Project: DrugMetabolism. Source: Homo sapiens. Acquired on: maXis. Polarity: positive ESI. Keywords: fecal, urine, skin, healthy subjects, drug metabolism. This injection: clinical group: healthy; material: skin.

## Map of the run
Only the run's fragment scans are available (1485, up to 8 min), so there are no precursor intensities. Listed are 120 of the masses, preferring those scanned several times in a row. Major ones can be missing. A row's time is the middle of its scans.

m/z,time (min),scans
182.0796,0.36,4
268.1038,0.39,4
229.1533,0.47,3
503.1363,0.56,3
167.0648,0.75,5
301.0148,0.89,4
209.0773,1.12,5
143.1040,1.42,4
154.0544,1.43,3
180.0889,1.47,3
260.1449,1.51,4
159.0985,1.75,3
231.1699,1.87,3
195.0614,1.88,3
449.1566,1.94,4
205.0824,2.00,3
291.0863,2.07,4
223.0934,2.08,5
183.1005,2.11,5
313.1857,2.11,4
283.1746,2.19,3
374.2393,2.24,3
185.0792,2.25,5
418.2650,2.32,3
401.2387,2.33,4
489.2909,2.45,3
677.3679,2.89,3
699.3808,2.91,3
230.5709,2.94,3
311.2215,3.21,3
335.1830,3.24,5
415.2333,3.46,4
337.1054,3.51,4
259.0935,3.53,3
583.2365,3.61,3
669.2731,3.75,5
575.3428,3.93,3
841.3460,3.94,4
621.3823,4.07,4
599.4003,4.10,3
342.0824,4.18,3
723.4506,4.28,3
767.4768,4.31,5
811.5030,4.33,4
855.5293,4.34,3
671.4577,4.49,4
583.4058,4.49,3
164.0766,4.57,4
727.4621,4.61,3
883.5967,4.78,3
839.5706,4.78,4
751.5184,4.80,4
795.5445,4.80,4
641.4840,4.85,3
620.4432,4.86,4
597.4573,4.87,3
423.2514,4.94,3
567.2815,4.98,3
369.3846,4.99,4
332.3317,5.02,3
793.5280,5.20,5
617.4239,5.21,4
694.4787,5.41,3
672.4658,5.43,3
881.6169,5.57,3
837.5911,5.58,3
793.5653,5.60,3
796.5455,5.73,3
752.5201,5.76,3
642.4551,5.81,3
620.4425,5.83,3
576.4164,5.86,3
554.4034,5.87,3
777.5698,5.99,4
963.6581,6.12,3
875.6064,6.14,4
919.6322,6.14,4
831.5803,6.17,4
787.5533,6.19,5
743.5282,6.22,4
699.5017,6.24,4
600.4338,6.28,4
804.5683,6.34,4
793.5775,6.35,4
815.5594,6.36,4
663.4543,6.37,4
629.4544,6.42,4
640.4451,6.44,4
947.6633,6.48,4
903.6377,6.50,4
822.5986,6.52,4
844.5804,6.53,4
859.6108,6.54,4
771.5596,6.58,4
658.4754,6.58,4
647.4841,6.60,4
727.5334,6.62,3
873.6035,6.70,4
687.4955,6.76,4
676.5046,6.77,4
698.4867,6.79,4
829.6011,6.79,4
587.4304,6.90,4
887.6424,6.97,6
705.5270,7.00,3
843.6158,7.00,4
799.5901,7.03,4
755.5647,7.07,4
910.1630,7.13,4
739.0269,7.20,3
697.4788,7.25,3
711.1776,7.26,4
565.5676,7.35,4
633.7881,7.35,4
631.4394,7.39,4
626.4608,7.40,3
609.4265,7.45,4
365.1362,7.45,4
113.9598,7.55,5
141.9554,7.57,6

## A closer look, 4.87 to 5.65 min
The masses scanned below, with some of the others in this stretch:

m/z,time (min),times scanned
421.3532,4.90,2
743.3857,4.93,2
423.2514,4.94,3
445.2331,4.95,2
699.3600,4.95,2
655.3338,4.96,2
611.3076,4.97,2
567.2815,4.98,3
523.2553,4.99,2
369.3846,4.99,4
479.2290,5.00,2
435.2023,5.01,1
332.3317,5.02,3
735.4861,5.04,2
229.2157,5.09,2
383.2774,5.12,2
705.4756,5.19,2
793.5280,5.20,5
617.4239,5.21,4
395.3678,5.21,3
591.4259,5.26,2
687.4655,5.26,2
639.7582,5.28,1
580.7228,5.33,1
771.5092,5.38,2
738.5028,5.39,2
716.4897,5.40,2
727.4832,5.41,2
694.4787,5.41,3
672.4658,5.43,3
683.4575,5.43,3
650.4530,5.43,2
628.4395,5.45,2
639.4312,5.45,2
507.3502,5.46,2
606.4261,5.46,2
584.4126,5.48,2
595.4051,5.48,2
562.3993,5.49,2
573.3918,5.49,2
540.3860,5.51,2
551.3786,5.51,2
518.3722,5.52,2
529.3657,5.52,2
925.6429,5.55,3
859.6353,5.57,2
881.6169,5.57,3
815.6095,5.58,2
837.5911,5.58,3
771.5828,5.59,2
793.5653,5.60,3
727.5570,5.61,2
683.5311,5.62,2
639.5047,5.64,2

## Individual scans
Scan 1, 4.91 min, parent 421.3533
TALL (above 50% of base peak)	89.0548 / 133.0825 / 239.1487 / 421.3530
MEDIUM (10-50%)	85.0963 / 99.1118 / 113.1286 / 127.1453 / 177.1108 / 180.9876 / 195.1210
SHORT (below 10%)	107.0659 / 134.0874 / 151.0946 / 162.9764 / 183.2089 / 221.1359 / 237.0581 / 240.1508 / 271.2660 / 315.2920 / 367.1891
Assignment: Ion formula C23H49O6+; adduct and structure open. This scan alone may not settle the call.

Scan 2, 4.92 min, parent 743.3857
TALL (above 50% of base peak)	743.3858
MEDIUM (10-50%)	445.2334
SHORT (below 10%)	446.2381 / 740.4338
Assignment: Unassigned.

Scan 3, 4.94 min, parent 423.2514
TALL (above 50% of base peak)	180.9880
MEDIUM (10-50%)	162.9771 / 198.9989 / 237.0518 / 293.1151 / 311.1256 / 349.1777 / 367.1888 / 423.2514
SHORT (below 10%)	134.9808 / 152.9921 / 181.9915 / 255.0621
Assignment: [M+H]+ of C20H39O7P, probably dibutyl 2-dibutoxyphosphorylbutanedioate, CCCCOC(=O)CC(C(=O)OCCCC)P(=O)(OCCCC)OCCCC.
Chance of each structure for C20H39O7P [M+H]+:
  dibutyl 2-dibutoxyphosphorylbutanedioate, CCCCOC(=O)CC(C(=O)OCCCC)P(=O)(OCCCC)OCCCC, p=0.76
  none of these, p=0.24
Peak formulas, by exact mass:
  m/z 423.2514 precursor
  m/z 367.1888 C16H32O7P+ (C4H8 lost)
  m/z 349.1777 C16H30O6P+ (C4H10O lost)
  m/z 311.1256 C12H24O7P+ (C8H16 lost)
  m/z 293.1151 C12H22O6P+ (C8H18O lost)
  m/z 255.0621 C8H16O7P+ (C12H24 lost)
  m/z 237.0518 C8H14O6P+ (C12H26O lost)
  m/z 198.9989 C4H8O7P+
  m/z 180.9880 C4H6O6P+
  m/z 162.9771 C4H4O5P+

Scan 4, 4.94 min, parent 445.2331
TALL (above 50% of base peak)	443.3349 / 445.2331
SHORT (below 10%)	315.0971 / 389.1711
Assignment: Elutes with scan 3, and together they fit one molecule, C20H39O7P, as [M+H]+ there and [M+Na]+ here. The ion is then C20H39NaO7P+.

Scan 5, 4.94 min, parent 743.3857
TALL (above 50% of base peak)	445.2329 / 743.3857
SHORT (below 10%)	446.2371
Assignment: No confident match or formula.

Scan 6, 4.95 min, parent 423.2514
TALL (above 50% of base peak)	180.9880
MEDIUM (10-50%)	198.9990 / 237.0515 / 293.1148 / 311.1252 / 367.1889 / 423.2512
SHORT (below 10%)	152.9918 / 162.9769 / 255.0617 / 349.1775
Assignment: [M+H]+ of C20H39O7P, probably dibutyl 2-dibutoxyphosphorylbutanedioate, CCCCOC(=O)CC(C(=O)OCCCC)P(=O)(OCCCC)OCCCC.
Chance of each structure for C20H39O7P [M+H]+:
  dibutyl 2-dibutoxyphosphorylbutanedioate, CCCCOC(=O)CC(C(=O)OCCCC)P(=O)(OCCCC)OCCCC, p=0.76
  none of these, p=0.24
Peak formulas, by exact mass:
  m/z 423.2512 precursor
  m/z 367.1889 C16H32O7P+ (C4H8 lost)
  m/z 349.1775 C16H30O6P+ (C4H10O lost)
  m/z 311.1252 C12H24O7P+ (C8H16 lost)
  m/z 293.1148 C12H22O6P+ (C8H18O lost)
  m/z 255.0617 C8H16O7P+ (C12H24 lost)
  m/z 237.0515 C8H14O6P+ (C12H26O lost)
  m/z 198.9990 C4H8O7P+
  m/z 180.9880 C4H6O6P+
  m/z 162.9769 C4H4O5P+

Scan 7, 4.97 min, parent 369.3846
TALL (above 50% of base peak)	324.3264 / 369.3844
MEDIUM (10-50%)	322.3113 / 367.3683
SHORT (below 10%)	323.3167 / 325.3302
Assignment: [M+H]+ of C23H48N2O; a weak lead is Stearamidopropyl dimethylamine, CCCCCCCCCCCCCCCCCC(=O)NCCCN(C)C or something close to it. Likely class: Fatty Acyls.
Peak formulas, by exact mass:
  m/z 369.3844 precursor
  m/z 324.3264 C21H42NO+ (C2H7N lost)

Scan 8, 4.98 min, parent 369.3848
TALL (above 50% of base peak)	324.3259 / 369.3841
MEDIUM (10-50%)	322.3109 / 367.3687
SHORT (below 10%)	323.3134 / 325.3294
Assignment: [M+H]+ of C23H48N2O; a weak lead is Stearamidopropyl dimethylamine, CCCCCCCCCCCCCCCCCC(=O)NCCCN(C)C or something close to it. Likely class: Fatty Acyls.
Peak formulas, by exact mass:
  m/z 369.3841 precursor
  m/z 324.3259 C21H42NO+ (C2H7N lost)

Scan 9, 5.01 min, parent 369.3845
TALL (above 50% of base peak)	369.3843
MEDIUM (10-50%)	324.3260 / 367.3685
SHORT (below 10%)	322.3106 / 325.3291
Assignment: [M+H]+ of C23H48N2O; a weak lead is Stearamidopropyl dimethylamine, CCCCCCCCCCCCCCCCCC(=O)NCCCN(C)C or something close to it. Likely class: Fatty Acyls.
Peak formulas, by exact mass:
  m/z 369.3843 precursor
  m/z 324.3260 C21H42NO+ (C2H7N lost)

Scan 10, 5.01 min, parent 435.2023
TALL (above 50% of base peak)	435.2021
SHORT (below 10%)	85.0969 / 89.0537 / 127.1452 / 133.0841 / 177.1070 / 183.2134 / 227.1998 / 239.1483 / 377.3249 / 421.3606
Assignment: Ranked ion formulas (unconfirmed): C23H31O8+, score 0.20.

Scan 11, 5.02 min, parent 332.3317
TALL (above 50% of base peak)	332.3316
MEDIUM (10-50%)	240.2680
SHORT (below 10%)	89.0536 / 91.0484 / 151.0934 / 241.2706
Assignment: [M]+ of C23H42N: Benzyl-dimethyl-tetradecylammonium, CCCCCCCCCCCCCC[N+](C)(C)Cc1ccccc1, or an isomer much like it. Likely class: Benzene and substituted derivatives.
Peak formulas, by exact mass:
  m/z 332.3316 precursor
  m/z 240.2680 C16H34N+ (C7H8 lost)

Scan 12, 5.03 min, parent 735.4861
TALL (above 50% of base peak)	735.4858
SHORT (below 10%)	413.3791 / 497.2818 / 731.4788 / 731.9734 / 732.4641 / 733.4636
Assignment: Ion formula C36H72NaO13+; adduct and structure open. Another ion of the same compound would help confirm this.

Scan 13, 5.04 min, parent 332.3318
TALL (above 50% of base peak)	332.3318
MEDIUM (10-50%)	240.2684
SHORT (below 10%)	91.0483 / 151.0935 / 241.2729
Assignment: [M]+ of C23H42N: Benzyl-dimethyl-tetradecylammonium, CCCCCCCCCCCCCC[N+](C)(C)Cc1ccccc1, or an isomer much like it. Likely class: Benzene and substituted derivatives.
Peak formulas, by exact mass:
  m/z 332.3318 precursor
  m/z 240.2684 C16H34N+ (C7H8 lost)

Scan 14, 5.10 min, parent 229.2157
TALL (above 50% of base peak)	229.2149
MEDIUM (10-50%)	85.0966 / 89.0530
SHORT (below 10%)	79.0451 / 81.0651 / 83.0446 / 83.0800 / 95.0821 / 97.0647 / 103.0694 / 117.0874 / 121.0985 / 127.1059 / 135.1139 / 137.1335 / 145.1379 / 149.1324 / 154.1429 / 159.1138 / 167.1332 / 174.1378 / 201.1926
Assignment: Ion formula C14H29O2+; adduct and structure open. This scan alone may not settle the call.

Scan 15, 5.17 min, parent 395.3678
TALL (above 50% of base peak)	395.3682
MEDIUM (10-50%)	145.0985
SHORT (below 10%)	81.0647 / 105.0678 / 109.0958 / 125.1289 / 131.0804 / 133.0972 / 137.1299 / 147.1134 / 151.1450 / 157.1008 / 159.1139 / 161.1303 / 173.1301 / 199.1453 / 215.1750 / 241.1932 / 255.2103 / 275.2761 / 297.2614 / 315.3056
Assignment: Tentative composition C29H47+. This scan alone may not settle the call.

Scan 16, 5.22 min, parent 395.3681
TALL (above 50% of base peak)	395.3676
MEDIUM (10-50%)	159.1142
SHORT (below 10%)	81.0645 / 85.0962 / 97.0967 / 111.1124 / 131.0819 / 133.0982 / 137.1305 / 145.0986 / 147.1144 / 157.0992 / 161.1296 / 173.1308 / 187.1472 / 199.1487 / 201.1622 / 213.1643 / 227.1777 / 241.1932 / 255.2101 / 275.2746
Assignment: Tentative composition C29H47+. This scan alone may not settle the call.

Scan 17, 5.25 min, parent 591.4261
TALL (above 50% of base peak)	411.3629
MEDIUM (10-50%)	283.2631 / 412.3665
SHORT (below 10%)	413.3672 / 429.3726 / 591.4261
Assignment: Likely formula C35H58O7 ([M+H]+, ion C35H59O7+).
Chance of each structure for C35H58O7 [M+H]+:
  CCC(CCC(C)C1CCC2C3C(=O)C=C4CC(OC5OC(CO)C(O)C(O)C5O)CCC4(C)C3CCC12C)C(C)C, p=0.47
  none of these, p=0.53
Peak formulas, by exact mass:
  m/z 591.4261 precursor
  m/z 429.3726 C29H49O2+ (C6H10O5 lost)
  m/z 411.3629 C29H47O+ (C6H12O6 lost)
  m/z 283.2631 C18H35O2+

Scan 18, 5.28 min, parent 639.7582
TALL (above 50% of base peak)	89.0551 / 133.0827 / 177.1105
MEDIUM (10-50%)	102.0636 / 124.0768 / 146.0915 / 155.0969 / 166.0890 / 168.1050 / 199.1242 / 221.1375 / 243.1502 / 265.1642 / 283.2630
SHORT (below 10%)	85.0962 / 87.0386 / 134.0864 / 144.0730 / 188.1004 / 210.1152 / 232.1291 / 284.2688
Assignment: Low-mass fragments fit 124.0768 C7H10NO+.

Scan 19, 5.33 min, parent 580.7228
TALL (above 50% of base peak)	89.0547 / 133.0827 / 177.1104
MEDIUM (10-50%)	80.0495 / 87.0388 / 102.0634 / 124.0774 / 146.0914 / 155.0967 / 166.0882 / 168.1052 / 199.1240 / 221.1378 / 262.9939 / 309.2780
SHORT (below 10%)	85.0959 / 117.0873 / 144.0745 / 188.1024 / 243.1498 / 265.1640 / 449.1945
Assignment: Low-mass fragments fit 144.0745 C5H10N3O2+, 80.0495 C5H6N+.

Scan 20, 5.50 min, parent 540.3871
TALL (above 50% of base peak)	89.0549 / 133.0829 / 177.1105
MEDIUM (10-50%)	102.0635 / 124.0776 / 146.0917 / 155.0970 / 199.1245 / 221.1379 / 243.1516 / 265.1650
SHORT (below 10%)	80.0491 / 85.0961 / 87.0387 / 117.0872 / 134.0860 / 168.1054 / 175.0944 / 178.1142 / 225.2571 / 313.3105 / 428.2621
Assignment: Tentative composition C28H55NNaO7+. Another ion of the same compound would help confirm this. Some main peaks are unassigned, so the spectrum may be mixed.

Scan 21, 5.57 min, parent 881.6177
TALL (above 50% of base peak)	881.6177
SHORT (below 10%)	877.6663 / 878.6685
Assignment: Ion formula C44H90NaO15+; adduct and structure open. Another ion of the same compound would help confirm this.

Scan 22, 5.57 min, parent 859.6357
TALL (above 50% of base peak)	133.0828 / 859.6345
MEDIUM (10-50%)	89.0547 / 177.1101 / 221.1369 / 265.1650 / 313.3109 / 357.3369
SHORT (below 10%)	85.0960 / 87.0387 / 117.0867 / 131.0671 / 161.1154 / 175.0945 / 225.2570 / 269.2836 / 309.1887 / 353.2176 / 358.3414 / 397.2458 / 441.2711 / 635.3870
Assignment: Tentative composition C44H91O15+. Another ion of the same compound would help confirm this.
Peak formulas, by exact mass:
  m/z 859.6345 precursor
  m/z 635.3870 C28H59O15+
  m/z 441.2711 C20H41O10+
  m/z 357.3369 C22H45O3+
  m/z 353.2176 C16H33O8+
  m/z 313.3109 C20H41O2+
  m/z 309.1887 C14H29O7+
  m/z 269.2836 C18H37O+
  m/z 265.1650 C12H25O6+
  m/z 225.2570 C16H33+
  m/z 221.1369 C10H21O5+
  m/z 175.0945 C8H15O4+
  m/z 161.1154 C8H17O3+

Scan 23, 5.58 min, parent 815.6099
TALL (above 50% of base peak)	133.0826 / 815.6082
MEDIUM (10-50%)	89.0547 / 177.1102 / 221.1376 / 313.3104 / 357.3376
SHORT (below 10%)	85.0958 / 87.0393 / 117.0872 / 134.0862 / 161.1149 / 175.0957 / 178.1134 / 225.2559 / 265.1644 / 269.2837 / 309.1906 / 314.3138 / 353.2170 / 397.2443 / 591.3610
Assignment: Tentative composition C42H87O14+.
Peak formulas, by exact mass:
  m/z 815.6082 precursor
  m/z 591.3610 C26H55O14+
  m/z 397.2443 C18H37O9+
  m/z 357.3376 C22H45O3+
  m/z 353.2170 C16H33O8+
  m/z 313.3104 C20H41O2+
  m/z 309.1906 C14H29O7+
  m/z 269.2837 C18H37O+
  m/z 265.1644 C12H25O6+
  m/z 225.2559 C16H33+
  m/z 221.1376 C10H21O5+
  m/z 175.0957 C8H15O4+
  m/z 161.1149 C8H17O3+

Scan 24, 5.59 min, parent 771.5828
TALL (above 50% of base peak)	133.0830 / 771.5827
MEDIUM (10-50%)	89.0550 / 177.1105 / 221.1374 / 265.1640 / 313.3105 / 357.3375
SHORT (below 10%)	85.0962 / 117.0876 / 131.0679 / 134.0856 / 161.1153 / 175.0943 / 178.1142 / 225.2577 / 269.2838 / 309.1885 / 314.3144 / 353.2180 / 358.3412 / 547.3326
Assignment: Likely formula C40H82O13 ([M+H]+, ion C40H83O13+). Likely class: Organooxygen compounds.
Chance of each structure for C40H82O13 [M+H]+:
  CCCCCCCCCCCCCCCCOCCOCCOCCOCCOCCOCCOCCOCCOCCOCCOCCOCCO, p=0.27
  none of these, p=0.73
Peak formulas, by exact mass:
  m/z 771.5827 precursor
  m/z 547.3326 C24H51O13+
  m/z 357.3375 C22H45O3+
  m/z 353.2180 C16H33O8+
  m/z 313.3105 C20H41O2+
  m/z 309.1885 C14H29O7+
  m/z 269.2838 C18H37O+
  m/z 265.1640 C12H25O6+
  m/z 225.2577 C16H33+
  m/z 221.1374 C10H21O5+
  m/z 175.0943 C8H15O4+
  m/z 161.1153 C8H17O3+

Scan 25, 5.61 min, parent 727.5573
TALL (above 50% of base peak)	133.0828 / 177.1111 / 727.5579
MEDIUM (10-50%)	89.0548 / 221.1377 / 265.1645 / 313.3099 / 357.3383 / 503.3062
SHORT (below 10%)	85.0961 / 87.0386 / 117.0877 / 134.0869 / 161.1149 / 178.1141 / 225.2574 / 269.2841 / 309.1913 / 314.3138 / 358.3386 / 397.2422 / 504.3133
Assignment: Likely formula C38H78O12 ([M+H]+, ion C38H79O12+). Likely class: Organooxygen compounds.
Chance of each structure for C38H78O12 [M+H]+:
  CCCCCCCCCCCCCCCCOCCOCCOCCOCCOCCOCCOCCOCCOCCOCCOCCO, p=0.38
  none of these, p=0.62
Peak formulas, by exact mass:
  m/z 727.5579 precursor
  m/z 503.3062 C22H47O12+
  m/z 397.2422 C18H37O9+
  m/z 357.3383 C22H45O3+
  m/z 313.3099 C20H41O2+
  m/z 309.1913 C14H29O7+
  m/z 269.2841 C18H37O+
  m/z 265.1645 C12H25O6+
  m/z 225.2574 C16H33+
  m/z 221.1377 C10H21O5+
  m/z 161.1149 C8H17O3+

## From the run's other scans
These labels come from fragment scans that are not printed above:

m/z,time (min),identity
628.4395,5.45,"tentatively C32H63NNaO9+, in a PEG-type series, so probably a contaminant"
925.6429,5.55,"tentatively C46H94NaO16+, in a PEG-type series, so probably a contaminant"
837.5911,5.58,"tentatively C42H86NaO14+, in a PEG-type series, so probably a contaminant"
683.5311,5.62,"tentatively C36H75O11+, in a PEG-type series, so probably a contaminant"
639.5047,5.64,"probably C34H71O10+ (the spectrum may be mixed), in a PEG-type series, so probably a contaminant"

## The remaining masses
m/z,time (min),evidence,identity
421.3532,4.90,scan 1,probably C23H49O6+
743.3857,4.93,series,"likely a PEG-type polymer or detergent, one of a series 44.026 Da apart in neutral mass"
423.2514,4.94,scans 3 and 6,"likely dibutyl 2-dibutoxyphosphorylbutanedioate, C20H39O7P [M+H]+, usually a lab contaminant"
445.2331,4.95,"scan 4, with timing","probably [M+Na]+ of the molecule that gives 423.2514 (likely dibutyl 2-dibutoxyphosphorylbutanedioate), usually a lab contaminant"
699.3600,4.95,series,"likely a PEG-type polymer or detergent, one of a series 44.026 Da apart in neutral mass"
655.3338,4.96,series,"likely a PEG-type polymer or detergent, one of a series 44.026 Da apart in neutral mass"
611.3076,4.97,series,"likely a PEG-type polymer or detergent, one of a series 44.026 Da apart in neutral mass"
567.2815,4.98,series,"likely a PEG-type polymer or detergent, one of a series 44.026 Da apart in neutral mass"
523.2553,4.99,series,"likely a PEG-type polymer or detergent, one of a series 44.026 Da apart in neutral mass"
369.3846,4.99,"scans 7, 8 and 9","tentatively Stearamidopropyl dimethylamine or an isomer, C23H48N2O [M+H]+, usually a lab contaminant"
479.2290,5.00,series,"likely a PEG-type polymer or detergent, one of a series 44.026 Da apart in neutral mass"
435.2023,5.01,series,"likely a PEG-type polymer or detergent, one of a series 44.026 Da apart in neutral mass"
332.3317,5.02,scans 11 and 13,"Benzyl-dimethyl-tetradecylammonium or an isomer, C23H42N [M]+, usually a lab contaminant"
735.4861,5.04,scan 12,probably C36H72NaO13+
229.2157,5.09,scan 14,probably C14H29O2+
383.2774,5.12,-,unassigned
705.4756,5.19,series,"likely a PEG-type polymer or detergent, one of a series 44.026 Da apart in neutral mass"
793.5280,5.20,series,"likely a PEG-type polymer or detergent, one of a series 44.026 Da apart in neutral mass"
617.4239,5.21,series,"likely a PEG-type polymer or detergent, one of a series 44.026 Da apart in neutral mass"
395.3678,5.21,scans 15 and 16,tentatively C29H47+
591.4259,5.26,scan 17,probably C35H58O7 [M+H]+
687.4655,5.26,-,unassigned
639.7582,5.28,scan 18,unassigned
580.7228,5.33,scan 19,unassigned
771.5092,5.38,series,"likely a PEG-type polymer or detergent, one of a series 44.026 Da apart in neutral mass"
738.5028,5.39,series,"likely a PEG-type polymer or detergent, one of a series 44.026 Da apart in neutral mass"
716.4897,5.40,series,"likely a PEG-type polymer or detergent, one of a series 44.026 Da apart in neutral mass"
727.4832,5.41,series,"likely a PEG-type polymer or detergent, one of a series 44.026 Da apart in neutral mass"
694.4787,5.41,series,"likely a PEG-type polymer or detergent, one of a series 44.026 Da apart in neutral mass"
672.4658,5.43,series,"likely a PEG-type polymer or detergent, one of a series 44.026 Da apart in neutral mass"
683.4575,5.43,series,"likely a PEG-type polymer or detergent, one of a series 44.026 Da apart in neutral mass"
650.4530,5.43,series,"likely a PEG-type polymer or detergent, one of a series 44.026 Da apart in neutral mass"
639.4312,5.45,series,"likely a PEG-type polymer or detergent, one of a series 44.026 Da apart in neutral mass"
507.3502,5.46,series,"likely a PEG-type polymer or detergent, one of a series 44.026 Da apart in neutral mass"
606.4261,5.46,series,"likely a PEG-type polymer or detergent, one of a series 44.026 Da apart in neutral mass"
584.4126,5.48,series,"likely a PEG-type polymer or detergent, one of a series 44.026 Da apart in neutral mass"
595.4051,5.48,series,"likely a PEG-type polymer or detergent, one of a series 44.026 Da apart in neutral mass"
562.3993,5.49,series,"likely a PEG-type polymer or detergent, one of a series 44.026 Da apart in neutral mass"
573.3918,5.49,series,"likely a PEG-type polymer or detergent, one of a series 44.026 Da apart in neutral mass"
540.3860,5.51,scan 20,"tentatively C28H55NNaO7+ (the spectrum may be mixed), in a PEG-type series, so probably a contaminant"
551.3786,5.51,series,"likely a PEG-type polymer or detergent, one of a series 44.026 Da apart in neutral mass"
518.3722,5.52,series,"likely a PEG-type polymer or detergent, one of a series 44.026 Da apart in neutral mass"
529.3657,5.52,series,"likely a PEG-type polymer or detergent, one of a series 44.026 Da apart in neutral mass"
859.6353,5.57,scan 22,"tentatively C44H91O15+, in a PEG-type series, so probably a contaminant"
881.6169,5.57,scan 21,"probably C44H90NaO15+, in a PEG-type series, so probably a contaminant"
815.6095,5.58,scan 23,"tentatively C42H87O14+, in a PEG-type series, so probably a contaminant"
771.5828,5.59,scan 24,"probably C40H82O13 [M+H]+, in a PEG-type series, so probably a contaminant"
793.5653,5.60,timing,"probably [M+Na]+ of the molecule that gives 771.5828 (C40H82O13), in a PEG-type series, so probably a contaminant"
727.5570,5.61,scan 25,"probably C38H78O12 [M+H]+, in a PEG-type series, so probably a contaminant"

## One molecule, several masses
- At 4.94 min, 2 masses probably come from one molecule, likely dibutyl 2-dibutoxyphosphorylbutanedioate (C20H39O7P), usually a lab contaminant: 423.2514 [M+H]+ and 445.2331 [M+Na]+.
- At 5.59 min, 2 masses probably come from one molecule, C40H82O13, in a PEG-type series, so probably a contaminant: 771.5828 [M+H]+ and 793.5653 [M+Na]+.